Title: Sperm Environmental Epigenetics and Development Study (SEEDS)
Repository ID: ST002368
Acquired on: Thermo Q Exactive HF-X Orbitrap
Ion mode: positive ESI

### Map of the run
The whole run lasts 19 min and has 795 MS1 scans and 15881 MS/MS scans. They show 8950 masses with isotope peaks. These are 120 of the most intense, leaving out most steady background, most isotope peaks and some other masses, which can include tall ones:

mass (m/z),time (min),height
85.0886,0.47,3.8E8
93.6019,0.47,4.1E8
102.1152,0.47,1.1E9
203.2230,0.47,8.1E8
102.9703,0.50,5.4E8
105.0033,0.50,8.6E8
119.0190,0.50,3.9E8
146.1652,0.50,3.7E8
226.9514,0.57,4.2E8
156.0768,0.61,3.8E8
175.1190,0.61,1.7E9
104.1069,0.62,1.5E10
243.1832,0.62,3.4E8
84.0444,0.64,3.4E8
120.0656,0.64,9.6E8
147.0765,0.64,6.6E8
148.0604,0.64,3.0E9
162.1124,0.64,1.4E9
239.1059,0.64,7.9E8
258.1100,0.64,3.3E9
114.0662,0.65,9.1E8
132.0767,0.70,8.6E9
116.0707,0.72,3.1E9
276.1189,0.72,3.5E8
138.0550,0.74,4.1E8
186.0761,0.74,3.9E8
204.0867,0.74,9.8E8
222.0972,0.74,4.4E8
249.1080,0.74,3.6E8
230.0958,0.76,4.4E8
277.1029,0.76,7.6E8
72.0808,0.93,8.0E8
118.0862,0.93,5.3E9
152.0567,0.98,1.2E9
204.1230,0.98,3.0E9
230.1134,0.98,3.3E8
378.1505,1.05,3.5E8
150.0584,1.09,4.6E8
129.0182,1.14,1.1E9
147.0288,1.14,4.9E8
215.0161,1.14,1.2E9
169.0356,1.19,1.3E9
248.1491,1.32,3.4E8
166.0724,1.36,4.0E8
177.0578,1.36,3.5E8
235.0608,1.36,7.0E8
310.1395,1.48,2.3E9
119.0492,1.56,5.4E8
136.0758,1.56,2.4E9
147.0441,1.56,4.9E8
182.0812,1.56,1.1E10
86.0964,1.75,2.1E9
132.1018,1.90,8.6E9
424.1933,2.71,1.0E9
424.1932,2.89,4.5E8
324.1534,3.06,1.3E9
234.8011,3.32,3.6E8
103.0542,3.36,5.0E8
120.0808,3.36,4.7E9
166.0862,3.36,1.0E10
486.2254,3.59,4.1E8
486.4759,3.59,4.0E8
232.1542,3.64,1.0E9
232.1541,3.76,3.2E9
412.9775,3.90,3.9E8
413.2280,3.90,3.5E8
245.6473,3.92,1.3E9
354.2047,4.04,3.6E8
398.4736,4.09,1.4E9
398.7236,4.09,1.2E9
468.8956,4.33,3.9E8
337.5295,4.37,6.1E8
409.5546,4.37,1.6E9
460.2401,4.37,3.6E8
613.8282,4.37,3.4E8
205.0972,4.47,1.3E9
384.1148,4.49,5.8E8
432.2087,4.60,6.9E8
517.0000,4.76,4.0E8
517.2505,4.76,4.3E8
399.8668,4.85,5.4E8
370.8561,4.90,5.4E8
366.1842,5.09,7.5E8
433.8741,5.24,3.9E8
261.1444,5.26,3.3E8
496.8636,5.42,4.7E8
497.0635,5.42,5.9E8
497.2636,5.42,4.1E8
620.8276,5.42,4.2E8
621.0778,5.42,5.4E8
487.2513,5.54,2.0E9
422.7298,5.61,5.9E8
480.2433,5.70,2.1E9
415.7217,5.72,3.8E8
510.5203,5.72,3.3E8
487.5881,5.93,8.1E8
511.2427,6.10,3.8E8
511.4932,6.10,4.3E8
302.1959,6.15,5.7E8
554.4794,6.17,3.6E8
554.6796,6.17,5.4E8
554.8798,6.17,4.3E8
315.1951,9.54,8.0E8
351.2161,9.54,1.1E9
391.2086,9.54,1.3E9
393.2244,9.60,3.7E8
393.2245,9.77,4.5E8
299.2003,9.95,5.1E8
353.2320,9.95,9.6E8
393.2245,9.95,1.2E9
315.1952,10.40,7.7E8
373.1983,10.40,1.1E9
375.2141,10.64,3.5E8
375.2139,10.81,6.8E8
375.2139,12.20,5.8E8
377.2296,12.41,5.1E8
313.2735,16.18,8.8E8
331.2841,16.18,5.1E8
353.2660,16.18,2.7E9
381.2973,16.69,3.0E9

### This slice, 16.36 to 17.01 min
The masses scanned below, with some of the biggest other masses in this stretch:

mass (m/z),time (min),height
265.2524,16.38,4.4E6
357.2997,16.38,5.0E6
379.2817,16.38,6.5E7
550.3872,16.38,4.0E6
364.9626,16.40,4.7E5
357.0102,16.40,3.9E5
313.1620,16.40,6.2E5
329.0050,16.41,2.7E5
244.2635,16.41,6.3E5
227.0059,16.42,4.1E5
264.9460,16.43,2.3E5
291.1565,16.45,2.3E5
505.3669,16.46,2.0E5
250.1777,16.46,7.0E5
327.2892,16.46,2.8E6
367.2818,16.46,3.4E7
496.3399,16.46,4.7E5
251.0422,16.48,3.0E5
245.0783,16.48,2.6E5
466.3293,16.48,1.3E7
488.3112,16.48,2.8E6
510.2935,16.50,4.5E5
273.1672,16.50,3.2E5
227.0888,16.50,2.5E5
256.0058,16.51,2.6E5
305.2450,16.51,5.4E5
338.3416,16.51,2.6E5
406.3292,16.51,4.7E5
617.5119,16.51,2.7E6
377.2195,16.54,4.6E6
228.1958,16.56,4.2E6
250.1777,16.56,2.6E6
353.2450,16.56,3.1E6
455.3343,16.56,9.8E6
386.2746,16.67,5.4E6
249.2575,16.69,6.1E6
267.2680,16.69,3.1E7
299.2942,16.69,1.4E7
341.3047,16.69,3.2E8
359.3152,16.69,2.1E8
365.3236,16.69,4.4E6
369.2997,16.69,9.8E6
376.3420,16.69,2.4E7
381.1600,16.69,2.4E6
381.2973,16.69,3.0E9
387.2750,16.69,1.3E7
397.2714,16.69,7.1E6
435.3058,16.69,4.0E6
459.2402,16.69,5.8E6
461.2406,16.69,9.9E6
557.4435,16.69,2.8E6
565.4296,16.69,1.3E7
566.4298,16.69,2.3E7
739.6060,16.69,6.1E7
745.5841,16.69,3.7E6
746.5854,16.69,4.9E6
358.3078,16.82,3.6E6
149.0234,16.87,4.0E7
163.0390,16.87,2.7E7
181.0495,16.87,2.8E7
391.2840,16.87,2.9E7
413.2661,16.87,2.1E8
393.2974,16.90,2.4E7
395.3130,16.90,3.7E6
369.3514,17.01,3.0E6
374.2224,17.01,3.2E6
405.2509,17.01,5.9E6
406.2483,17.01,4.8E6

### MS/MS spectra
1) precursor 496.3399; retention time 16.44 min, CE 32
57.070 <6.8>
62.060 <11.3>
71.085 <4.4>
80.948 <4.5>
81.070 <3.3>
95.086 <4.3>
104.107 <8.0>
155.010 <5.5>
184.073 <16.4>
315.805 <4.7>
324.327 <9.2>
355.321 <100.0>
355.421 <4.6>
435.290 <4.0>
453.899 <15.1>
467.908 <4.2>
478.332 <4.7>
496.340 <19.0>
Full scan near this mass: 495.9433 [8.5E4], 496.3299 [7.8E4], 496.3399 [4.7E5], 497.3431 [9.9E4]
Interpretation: Ion formula C24H51NO7P+; adduct and structure open. Estimated probability 1.00. Likely class: Glycerophospholipids.
Peak assignments:
- 496.340 precursor
- 355.321 C22H43O3+
- 324.327 C21H42NO+
- 184.073 C5H15NO4P+
- 155.010 C3H8O5P+
- 104.107 C5H14NO+
- 95.086 C7H11+
- 71.085 C5H11+
- 62.060 C2H8NO+
- 57.070 C4H9+

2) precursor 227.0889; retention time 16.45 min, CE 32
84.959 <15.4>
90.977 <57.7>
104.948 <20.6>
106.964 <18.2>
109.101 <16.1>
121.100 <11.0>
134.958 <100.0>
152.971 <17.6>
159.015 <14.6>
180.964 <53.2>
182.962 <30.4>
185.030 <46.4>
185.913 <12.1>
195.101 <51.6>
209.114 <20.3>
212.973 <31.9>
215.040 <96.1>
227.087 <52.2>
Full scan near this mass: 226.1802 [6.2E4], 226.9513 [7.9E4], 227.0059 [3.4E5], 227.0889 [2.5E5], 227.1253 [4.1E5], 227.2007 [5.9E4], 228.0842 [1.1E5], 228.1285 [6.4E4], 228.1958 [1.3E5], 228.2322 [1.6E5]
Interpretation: Likely inorganic or metal-containing ion. Estimated probability 0.80. The spectrum may be mixed.

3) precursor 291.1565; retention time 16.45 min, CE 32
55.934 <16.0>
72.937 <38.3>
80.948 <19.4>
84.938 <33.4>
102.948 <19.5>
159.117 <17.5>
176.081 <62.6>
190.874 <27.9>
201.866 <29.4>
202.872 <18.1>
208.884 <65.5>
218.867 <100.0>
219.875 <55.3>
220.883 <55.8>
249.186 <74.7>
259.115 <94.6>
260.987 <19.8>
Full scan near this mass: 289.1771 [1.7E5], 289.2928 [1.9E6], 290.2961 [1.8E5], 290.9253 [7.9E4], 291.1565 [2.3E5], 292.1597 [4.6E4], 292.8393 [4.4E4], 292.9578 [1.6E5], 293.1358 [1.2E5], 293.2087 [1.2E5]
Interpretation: Likely inorganic or metal-containing ion. Estimated probability 0.80.

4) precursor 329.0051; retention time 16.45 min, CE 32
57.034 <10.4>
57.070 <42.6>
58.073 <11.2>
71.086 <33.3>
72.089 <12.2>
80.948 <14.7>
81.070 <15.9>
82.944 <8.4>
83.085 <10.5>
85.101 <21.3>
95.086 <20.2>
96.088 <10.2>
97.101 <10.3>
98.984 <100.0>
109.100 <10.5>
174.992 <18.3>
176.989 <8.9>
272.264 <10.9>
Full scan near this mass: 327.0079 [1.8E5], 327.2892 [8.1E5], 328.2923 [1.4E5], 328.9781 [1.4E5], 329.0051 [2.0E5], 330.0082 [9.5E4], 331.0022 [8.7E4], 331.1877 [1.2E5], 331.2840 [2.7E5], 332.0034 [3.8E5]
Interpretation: Likely inorganic or metal-containing ion. This scan alone may not settle the call. Estimated probability 0.78. The spectrum may be mixed.

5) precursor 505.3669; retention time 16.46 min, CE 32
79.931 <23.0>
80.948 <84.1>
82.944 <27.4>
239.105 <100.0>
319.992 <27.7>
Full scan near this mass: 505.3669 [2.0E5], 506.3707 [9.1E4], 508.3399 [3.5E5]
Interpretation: Ion formula C26H53N2O5S+; adduct and structure open. This scan alone may not settle the call.

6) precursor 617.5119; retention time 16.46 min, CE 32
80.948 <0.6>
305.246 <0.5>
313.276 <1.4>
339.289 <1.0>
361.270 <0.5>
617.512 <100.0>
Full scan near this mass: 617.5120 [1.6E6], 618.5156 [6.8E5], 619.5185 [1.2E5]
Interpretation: Ion formula C37H70NaO5+; adduct and structure open.

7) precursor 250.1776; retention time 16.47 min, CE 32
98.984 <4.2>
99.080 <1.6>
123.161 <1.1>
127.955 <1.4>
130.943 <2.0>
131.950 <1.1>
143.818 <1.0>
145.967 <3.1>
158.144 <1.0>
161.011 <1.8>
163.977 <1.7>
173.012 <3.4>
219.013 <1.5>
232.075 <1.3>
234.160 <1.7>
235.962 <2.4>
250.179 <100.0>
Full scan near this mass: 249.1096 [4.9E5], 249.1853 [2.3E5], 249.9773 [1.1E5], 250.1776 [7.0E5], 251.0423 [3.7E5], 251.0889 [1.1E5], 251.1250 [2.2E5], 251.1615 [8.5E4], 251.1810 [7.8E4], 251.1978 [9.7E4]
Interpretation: Ion formula C13H25NNaO2+; adduct and structure open. This ion alone may not settle the call.

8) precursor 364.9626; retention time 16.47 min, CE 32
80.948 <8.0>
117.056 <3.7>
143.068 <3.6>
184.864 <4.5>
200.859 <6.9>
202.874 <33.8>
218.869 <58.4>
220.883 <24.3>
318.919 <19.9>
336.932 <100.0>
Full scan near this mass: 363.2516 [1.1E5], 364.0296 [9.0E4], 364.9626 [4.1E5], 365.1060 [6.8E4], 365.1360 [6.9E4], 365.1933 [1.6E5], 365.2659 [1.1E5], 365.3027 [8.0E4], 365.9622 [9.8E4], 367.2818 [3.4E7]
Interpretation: Likely inorganic or metal-containing ion. Estimated probability 0.80. The spectrum may be mixed.

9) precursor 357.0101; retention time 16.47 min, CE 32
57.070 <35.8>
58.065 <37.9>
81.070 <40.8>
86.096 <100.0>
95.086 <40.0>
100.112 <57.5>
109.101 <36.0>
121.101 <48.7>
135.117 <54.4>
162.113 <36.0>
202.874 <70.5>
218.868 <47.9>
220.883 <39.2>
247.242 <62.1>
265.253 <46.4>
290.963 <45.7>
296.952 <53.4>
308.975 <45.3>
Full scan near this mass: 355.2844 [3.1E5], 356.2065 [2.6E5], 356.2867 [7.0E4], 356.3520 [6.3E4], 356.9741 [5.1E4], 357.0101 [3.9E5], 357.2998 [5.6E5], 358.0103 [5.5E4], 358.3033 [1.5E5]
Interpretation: Likely inorganic or metal-containing ion. This scan alone may not settle the call. Estimated probability 0.78. The spectrum may be mixed.

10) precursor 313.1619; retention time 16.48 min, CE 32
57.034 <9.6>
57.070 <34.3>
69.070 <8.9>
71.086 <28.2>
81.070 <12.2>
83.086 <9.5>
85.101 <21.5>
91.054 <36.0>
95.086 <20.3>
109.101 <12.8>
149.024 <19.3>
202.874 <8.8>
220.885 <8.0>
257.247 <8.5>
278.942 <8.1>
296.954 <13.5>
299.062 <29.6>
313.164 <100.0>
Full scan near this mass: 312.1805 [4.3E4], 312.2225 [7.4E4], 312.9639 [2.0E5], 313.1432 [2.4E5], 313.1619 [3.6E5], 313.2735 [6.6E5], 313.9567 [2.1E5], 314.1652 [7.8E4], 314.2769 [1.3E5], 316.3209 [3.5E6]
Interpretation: By mass alone: 109.101 C8H13+, 95.086 C7H11+, 91.054 C7H7+, 85.101 C6H13+, 83.086 C6H11+, 81.070 C6H9+, 71.086 C5H11+, 69.070 C5H9+, 57.070 C4H9+, 57.034 C3H5O+. The spectrum may be mixed.

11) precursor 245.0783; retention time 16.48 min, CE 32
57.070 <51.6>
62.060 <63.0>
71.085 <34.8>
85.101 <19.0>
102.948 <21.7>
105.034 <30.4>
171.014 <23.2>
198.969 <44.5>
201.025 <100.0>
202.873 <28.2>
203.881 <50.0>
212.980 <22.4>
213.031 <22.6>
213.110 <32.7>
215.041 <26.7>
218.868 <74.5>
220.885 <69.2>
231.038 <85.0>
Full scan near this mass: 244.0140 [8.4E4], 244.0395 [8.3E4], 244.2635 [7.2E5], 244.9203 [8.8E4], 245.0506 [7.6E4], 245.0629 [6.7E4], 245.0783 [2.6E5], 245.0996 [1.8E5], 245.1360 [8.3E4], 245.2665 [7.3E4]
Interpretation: By mass alone: 85.101 C6H13+, 71.085 C5H11+, 62.060 C2H8NO+, 57.070 C4H9+. The spectrum may be mixed.

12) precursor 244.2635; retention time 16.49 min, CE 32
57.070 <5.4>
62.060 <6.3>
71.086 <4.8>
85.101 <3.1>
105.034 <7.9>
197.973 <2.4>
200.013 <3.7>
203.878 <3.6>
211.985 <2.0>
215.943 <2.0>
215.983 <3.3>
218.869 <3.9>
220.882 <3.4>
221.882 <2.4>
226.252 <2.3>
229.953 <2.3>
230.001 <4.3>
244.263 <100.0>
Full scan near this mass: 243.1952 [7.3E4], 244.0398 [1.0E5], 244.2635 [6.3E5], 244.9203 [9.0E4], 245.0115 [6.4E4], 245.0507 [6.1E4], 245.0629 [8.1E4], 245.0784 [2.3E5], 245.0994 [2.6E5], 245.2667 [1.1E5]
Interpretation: C15H34NO+; most likely C15H33NO as [M+H]+. No structure assigned.

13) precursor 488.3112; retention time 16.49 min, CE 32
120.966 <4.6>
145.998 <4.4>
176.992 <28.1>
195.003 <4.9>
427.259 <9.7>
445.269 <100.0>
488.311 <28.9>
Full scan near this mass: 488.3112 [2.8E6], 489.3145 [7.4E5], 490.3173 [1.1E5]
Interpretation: Probably LPE O-18:1, C23H48NO6P, as [M+Na]+. Estimated probability 0.72.
Peak assignments:
- 488.311 precursor
- 445.269 C21H43NaO6P+ loss of C2H5N
- 427.259 C21H41NaO5P+ loss of C2H7NO
- 195.003 C3H9NaO6P+
- 176.992 C3H7NaO5P+
- 145.998 C2H6NNaO3P+

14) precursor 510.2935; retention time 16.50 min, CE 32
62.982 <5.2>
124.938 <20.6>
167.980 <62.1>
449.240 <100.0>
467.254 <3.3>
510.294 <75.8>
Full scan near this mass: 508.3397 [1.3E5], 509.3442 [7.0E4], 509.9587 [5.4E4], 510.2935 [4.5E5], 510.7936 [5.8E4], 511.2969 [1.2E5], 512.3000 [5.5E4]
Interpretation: Formula candidates: C27H41N3NaO5+, score 0.52. Top candidate: [M+Na]+ of C27H41N3O5.

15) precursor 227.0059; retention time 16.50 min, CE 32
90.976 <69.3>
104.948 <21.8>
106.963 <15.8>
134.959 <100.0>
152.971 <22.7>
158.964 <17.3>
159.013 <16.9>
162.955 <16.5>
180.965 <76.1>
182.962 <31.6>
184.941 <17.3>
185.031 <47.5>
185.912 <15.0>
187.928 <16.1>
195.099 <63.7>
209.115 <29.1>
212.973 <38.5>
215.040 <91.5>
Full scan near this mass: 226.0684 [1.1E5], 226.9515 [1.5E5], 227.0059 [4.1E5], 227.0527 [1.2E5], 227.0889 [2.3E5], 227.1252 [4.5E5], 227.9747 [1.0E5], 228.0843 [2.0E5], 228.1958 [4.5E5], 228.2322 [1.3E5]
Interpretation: Probably not a sample metabolite as such: nickel adduct ion, NiC6H12NO3Na+. Estimated probability 0.52. The spectrum may be mixed.

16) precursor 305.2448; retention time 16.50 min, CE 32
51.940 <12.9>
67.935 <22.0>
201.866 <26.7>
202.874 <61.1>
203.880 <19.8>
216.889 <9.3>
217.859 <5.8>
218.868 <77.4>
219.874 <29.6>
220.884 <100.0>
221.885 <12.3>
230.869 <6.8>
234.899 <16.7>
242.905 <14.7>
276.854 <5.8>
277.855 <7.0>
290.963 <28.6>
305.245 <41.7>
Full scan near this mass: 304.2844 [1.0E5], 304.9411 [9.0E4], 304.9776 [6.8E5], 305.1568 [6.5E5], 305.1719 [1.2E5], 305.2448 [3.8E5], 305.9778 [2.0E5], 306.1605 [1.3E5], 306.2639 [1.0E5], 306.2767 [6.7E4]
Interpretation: Elutes with scan 6, which has this ion among its fragments, so it may be a piece formed before the scan. Without that clue: Ion formula C18H34NaO2+; adduct and structure open. This ion alone may not settle the call. Some main peaks are unassigned, so the spectrum may be mixed. The spectrum may be mixed.

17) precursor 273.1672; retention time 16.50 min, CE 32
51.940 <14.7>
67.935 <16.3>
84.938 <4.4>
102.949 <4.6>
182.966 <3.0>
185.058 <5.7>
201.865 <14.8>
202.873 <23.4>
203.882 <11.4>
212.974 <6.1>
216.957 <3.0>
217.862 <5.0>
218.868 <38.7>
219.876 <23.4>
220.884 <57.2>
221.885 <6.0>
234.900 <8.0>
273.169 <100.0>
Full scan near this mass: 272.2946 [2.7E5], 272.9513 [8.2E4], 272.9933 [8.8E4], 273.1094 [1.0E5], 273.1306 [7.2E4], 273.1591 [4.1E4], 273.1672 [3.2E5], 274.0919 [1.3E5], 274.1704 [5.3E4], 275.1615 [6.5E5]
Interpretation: Likely inorganic or metal-containing ion. Estimated probability 0.80. The spectrum may be mixed.

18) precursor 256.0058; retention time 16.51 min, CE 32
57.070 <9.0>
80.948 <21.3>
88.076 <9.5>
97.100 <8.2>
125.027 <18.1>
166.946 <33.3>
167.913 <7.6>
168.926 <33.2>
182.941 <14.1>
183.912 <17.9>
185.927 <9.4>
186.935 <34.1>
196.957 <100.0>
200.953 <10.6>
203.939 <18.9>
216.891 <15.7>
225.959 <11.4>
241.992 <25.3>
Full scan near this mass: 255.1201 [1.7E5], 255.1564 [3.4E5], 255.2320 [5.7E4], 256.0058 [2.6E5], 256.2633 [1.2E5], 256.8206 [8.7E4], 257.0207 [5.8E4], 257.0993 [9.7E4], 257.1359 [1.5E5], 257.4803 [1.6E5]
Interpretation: Likely inorganic or metal-containing ion. Estimated probability 0.80.

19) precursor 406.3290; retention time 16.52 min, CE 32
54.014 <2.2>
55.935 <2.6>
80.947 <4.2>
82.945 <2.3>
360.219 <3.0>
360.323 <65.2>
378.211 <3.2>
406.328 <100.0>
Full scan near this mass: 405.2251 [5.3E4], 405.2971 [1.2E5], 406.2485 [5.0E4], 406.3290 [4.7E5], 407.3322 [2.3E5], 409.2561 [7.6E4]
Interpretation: Ion formula probably C23H45NNaO3+. This scan alone may not settle the call. Estimated probability 0.69.
Peak assignments:
- 406.328 precursor
- 360.323 C22H43NNaO+ loss of CH2O2
Candidates for C23H45NO3 [M+Na]+, with the chance of each:
- 13% 11-(dodecanoylamino)undecanoic acid, CCCCCCCCCCCC(=O)NCCCCCCCCCCC(=O)O
- 3% 12-(undecanoylamino)dodecanoic acid, CCCCCCCCCCC(=O)NCCCCCCCCCCCC(=O)O
- 3% 16-(heptylamino)-16-oxohexadecanoic acid, CCCCCCCNC(=O)CCCCCCCCCCCCCCC(=O)O
- 81% none of these

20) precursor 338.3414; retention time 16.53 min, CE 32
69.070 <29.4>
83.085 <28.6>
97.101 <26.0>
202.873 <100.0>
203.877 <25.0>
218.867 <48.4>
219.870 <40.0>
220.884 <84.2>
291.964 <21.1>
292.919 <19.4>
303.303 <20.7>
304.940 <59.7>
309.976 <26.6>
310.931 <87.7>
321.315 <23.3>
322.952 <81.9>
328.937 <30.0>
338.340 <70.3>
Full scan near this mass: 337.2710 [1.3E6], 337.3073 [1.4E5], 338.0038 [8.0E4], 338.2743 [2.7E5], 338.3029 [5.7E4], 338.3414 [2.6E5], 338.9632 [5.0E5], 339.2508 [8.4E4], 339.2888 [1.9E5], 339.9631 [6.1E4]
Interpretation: By mass alone: 97.101 C7H13+, 83.085 C6H11+, 69.070 C5H9+. The spectrum may be mixed.

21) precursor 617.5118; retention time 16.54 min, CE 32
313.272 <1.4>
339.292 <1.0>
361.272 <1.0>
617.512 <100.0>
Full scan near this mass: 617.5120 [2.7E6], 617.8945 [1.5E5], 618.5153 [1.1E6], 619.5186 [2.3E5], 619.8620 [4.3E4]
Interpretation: Ion formula C37H70NaO5+; adduct and structure open. This scan alone may not settle the call.

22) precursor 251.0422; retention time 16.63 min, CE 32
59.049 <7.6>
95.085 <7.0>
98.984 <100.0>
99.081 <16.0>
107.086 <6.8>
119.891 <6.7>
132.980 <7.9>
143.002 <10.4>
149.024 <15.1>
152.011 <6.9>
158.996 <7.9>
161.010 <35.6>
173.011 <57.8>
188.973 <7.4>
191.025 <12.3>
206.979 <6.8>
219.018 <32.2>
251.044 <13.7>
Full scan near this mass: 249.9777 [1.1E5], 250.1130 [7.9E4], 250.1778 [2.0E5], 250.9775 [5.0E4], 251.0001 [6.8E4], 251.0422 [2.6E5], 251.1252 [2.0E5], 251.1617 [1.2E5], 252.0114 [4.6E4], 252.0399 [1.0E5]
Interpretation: Likely metal adduct ion. Estimated probability 0.53. The spectrum may be mixed.

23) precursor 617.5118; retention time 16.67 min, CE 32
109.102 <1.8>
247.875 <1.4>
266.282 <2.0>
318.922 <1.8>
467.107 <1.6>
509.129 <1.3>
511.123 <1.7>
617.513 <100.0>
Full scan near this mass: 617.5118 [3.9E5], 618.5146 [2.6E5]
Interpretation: Ion formula C37H70NaO5+; adduct and structure open. This scan alone may not settle the call.

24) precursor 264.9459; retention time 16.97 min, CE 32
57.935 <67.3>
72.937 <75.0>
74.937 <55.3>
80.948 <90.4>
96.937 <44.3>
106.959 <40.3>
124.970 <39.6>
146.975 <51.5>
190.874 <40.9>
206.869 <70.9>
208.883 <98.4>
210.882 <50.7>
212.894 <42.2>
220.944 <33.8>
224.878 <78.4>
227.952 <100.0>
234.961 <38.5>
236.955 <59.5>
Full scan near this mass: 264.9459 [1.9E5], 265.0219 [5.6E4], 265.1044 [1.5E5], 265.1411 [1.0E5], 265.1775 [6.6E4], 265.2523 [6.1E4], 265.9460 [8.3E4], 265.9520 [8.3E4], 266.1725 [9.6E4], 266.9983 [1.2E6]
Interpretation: Likely inorganic or metal-containing ion. Estimated probability 0.80. The spectrum may be mixed.

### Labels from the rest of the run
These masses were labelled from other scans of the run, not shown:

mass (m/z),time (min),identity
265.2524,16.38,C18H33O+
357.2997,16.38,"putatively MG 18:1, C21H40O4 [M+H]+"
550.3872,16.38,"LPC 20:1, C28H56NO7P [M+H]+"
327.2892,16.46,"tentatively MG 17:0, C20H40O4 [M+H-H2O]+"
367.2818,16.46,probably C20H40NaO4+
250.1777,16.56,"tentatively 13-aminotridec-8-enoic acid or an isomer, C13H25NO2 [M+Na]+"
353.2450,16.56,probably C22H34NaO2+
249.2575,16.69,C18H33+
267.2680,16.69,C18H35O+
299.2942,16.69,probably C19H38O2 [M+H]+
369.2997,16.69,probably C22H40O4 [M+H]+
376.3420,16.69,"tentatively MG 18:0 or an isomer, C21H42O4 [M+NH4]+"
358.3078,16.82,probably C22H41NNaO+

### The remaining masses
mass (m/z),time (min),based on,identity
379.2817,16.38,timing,probably [M+Na]+ of the molecule that gives 357.2997 (putatively MG 18:1)
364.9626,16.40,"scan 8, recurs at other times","probably an inorganic or metal-containing ion (perhaps background, or a peak's tail)"
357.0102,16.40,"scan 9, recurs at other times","probably an inorganic or metal-containing ion (perhaps background, or a peak's tail)"
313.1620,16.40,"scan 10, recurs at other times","unassigned (perhaps background, or a peak's tail)"
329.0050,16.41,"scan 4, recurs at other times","probably an inorganic or metal-containing ion (perhaps background, or a peak's tail)"
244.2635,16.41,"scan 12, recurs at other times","probably C15H33NO [M+H]+ (perhaps background, or a peak's tail)"
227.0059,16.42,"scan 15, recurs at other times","probably a nickel adduct ion (perhaps background, or a peak's tail)"
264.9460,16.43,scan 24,probably an inorganic or metal-containing ion
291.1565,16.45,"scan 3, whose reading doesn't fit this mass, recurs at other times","unassigned (perhaps background, or a peak's tail)"
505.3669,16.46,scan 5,probably C26H53N2O5S+
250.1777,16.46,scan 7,probably C13H25NNaO2+
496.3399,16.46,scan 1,C24H51NO7P+
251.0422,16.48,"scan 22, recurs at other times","probably a metal adduct ion (perhaps background, or a peak's tail)"
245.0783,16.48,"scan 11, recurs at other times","unassigned (perhaps background, or a peak's tail)"
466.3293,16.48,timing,probably [M+H]+ of the molecule that gives 488.3112 (likely LPE O-18:1)
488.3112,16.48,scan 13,"likely LPE O-18:1, C23H48NO6P [M+Na]+"
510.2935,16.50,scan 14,unassigned
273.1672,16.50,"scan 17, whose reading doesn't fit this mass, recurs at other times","unassigned (perhaps background, or a peak's tail)"
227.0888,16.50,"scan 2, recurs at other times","probably an inorganic or metal-containing ion (perhaps background, or a peak's tail)"
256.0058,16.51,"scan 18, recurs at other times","probably an inorganic or metal-containing ion (perhaps background, or a peak's tail)"
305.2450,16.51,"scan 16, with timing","C18H34NaO2+, probably an in-source fragment of the molecule that gives 617.5119 (C37H70NaO5+)"
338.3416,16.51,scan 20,unassigned
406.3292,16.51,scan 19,tentatively C23H45NNaO3+
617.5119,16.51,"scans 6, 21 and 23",probably C37H70NaO5+
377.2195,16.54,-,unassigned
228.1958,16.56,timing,probably [M+H]+ of the molecule that gives 250.1777 (tentatively 13-aminotridec-8-enoic acid or an isomer)
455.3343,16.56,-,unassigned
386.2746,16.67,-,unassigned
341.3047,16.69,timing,probably [M+H-H2O]+ of the molecule that gives 376.3420 (tentatively MG 18:0 or an isomer)
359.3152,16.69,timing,probably [M+H]+ of the molecule that gives 376.3420 (tentatively MG 18:0 or an isomer)
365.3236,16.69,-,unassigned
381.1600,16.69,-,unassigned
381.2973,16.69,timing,probably [M+Na]+ of the molecule that gives 376.3420 (tentatively MG 18:0 or an isomer)
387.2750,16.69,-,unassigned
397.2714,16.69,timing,probably [M+K]+ of the molecule that gives 376.3420 (tentatively MG 18:0 or an isomer)
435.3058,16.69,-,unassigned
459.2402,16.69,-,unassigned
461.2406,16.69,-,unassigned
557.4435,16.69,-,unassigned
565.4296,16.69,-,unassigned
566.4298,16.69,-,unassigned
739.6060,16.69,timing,probably [2M+Na]+ of the molecule that gives 376.3420 (tentatively MG 18:0 or an isomer)
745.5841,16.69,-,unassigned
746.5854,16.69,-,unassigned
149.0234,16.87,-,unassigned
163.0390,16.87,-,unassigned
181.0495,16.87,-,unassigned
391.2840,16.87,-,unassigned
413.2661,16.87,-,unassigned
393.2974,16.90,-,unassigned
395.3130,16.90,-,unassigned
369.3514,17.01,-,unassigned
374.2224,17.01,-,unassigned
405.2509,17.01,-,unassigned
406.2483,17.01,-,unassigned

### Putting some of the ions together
- At 16.38 min, 2 masses probably come from one molecule, putatively MG 18:1 (C21H40O4): 357.2997 [M+H]+ and 379.2817 [M+Na]+.
- At 16.48 min, 2 masses probably come from one molecule, likely LPE O-18:1 (C23H48NO6P): 488.3112 [M+Na]+ and 466.3293 [M+H]+.
- At 16.56 min, 2 masses probably come from one molecule, tentatively 13-aminotridec-8-enoic acid or an isomer (C13H25NO2): 250.1777 [M+Na]+ and 228.1958 [M+H]+.
- At 16.69 min, 6 masses probably come from one molecule, tentatively MG 18:0 or an isomer (C21H42O4): 376.3420 [M+NH4]+, 359.3152 [M+H]+, 381.2973 [M+Na]+, 397.2714 [M+K]+, 341.3047 [M+H-H2O]+ and 739.6060 [2M+Na]+.